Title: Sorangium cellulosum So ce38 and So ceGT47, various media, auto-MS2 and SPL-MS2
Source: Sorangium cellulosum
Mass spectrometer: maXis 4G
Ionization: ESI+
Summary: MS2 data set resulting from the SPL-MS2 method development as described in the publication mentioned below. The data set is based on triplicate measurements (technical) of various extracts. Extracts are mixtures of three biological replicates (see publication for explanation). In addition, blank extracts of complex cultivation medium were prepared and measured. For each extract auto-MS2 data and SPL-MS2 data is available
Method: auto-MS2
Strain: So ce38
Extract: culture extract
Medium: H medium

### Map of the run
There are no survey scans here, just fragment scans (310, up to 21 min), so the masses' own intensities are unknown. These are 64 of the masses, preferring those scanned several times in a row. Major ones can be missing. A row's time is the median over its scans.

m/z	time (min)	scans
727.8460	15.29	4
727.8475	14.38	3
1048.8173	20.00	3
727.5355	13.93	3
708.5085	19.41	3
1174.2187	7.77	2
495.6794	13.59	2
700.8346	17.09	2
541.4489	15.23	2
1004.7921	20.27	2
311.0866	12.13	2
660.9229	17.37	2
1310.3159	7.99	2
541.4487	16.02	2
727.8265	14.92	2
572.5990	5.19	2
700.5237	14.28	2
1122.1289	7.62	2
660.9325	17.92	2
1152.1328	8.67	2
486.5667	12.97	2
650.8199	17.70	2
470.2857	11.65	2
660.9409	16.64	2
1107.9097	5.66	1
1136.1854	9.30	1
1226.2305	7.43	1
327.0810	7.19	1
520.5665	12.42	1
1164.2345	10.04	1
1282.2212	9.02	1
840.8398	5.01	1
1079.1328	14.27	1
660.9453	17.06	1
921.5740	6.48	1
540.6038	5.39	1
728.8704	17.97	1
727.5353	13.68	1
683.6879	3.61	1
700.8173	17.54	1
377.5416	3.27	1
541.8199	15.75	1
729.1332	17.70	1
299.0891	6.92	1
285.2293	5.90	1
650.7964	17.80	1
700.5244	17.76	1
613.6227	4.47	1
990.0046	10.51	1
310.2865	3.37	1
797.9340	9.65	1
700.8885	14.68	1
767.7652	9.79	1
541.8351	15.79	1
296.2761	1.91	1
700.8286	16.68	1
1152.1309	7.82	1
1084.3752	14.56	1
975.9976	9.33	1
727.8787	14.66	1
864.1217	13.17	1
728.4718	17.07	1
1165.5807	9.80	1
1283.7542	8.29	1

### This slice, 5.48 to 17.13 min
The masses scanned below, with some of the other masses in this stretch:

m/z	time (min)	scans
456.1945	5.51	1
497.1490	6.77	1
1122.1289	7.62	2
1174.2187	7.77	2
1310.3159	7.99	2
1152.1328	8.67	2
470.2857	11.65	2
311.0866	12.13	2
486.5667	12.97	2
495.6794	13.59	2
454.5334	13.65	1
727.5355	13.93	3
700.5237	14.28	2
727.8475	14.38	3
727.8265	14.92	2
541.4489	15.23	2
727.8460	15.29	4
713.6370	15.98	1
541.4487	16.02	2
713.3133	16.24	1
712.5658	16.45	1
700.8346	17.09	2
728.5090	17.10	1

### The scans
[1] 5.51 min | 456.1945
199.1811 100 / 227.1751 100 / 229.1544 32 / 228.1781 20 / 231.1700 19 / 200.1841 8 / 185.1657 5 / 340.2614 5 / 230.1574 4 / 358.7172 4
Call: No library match. Tentative formulas, best first: C24H30N3O4S+, score 0.28.

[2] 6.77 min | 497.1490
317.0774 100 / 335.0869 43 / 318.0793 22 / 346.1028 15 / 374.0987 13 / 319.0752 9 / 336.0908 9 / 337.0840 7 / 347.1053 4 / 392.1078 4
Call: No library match. Tentative formulas, best first: C20H25N4O11+, score 0.11.

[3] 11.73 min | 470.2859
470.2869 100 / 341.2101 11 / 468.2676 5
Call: Ion formula probably C21H45NO8P+. This ion alone may not settle the call.
Peaks:
- m/z 341.2101 C15H34O6P+
- m/z 470.2869 precursor

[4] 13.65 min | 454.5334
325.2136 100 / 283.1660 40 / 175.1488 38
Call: Ion formula probably C31H68N+.

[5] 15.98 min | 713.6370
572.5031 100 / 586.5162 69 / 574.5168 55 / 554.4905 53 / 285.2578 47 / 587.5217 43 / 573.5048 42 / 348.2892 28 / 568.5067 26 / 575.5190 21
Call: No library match. Tentative formulas, best first: C42H85N2O6+, score 0.16.

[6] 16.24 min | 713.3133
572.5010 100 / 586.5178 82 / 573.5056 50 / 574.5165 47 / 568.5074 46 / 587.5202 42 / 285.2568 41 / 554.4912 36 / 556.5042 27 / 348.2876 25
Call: Ion formula probably C40H49N4O4S2+. Much of the strong signal is not assigned to this ion.

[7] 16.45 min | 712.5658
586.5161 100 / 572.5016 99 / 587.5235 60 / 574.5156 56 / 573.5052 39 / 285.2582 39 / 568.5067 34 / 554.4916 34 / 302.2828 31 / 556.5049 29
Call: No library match. Tentative formulas, best first: C41H78NO8+, score 0.15; C48H74NO3+, score 0.12.

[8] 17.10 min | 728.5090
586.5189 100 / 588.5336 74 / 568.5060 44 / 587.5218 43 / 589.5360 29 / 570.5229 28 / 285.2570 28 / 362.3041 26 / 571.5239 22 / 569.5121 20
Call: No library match. Tentative formulas, best first: C43H70NO8+, score 0.32.

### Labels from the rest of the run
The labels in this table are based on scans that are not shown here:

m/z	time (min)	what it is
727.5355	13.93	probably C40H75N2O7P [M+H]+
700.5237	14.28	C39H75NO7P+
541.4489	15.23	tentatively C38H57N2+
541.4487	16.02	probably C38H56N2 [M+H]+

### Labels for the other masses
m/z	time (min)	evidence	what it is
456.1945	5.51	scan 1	unknown
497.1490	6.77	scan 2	unknown
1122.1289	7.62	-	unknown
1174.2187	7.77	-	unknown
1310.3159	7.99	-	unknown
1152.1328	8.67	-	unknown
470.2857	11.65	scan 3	tentatively C21H45NO8P+
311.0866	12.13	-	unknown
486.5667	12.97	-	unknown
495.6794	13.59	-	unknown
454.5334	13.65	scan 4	tentatively C31H68N+
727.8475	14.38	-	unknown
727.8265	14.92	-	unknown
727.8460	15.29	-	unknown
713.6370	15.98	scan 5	unknown
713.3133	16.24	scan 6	tentatively C40H49N4O4S2+ (the spectrum may be mixed)
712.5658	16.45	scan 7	unknown
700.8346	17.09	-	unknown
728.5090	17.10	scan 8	unknown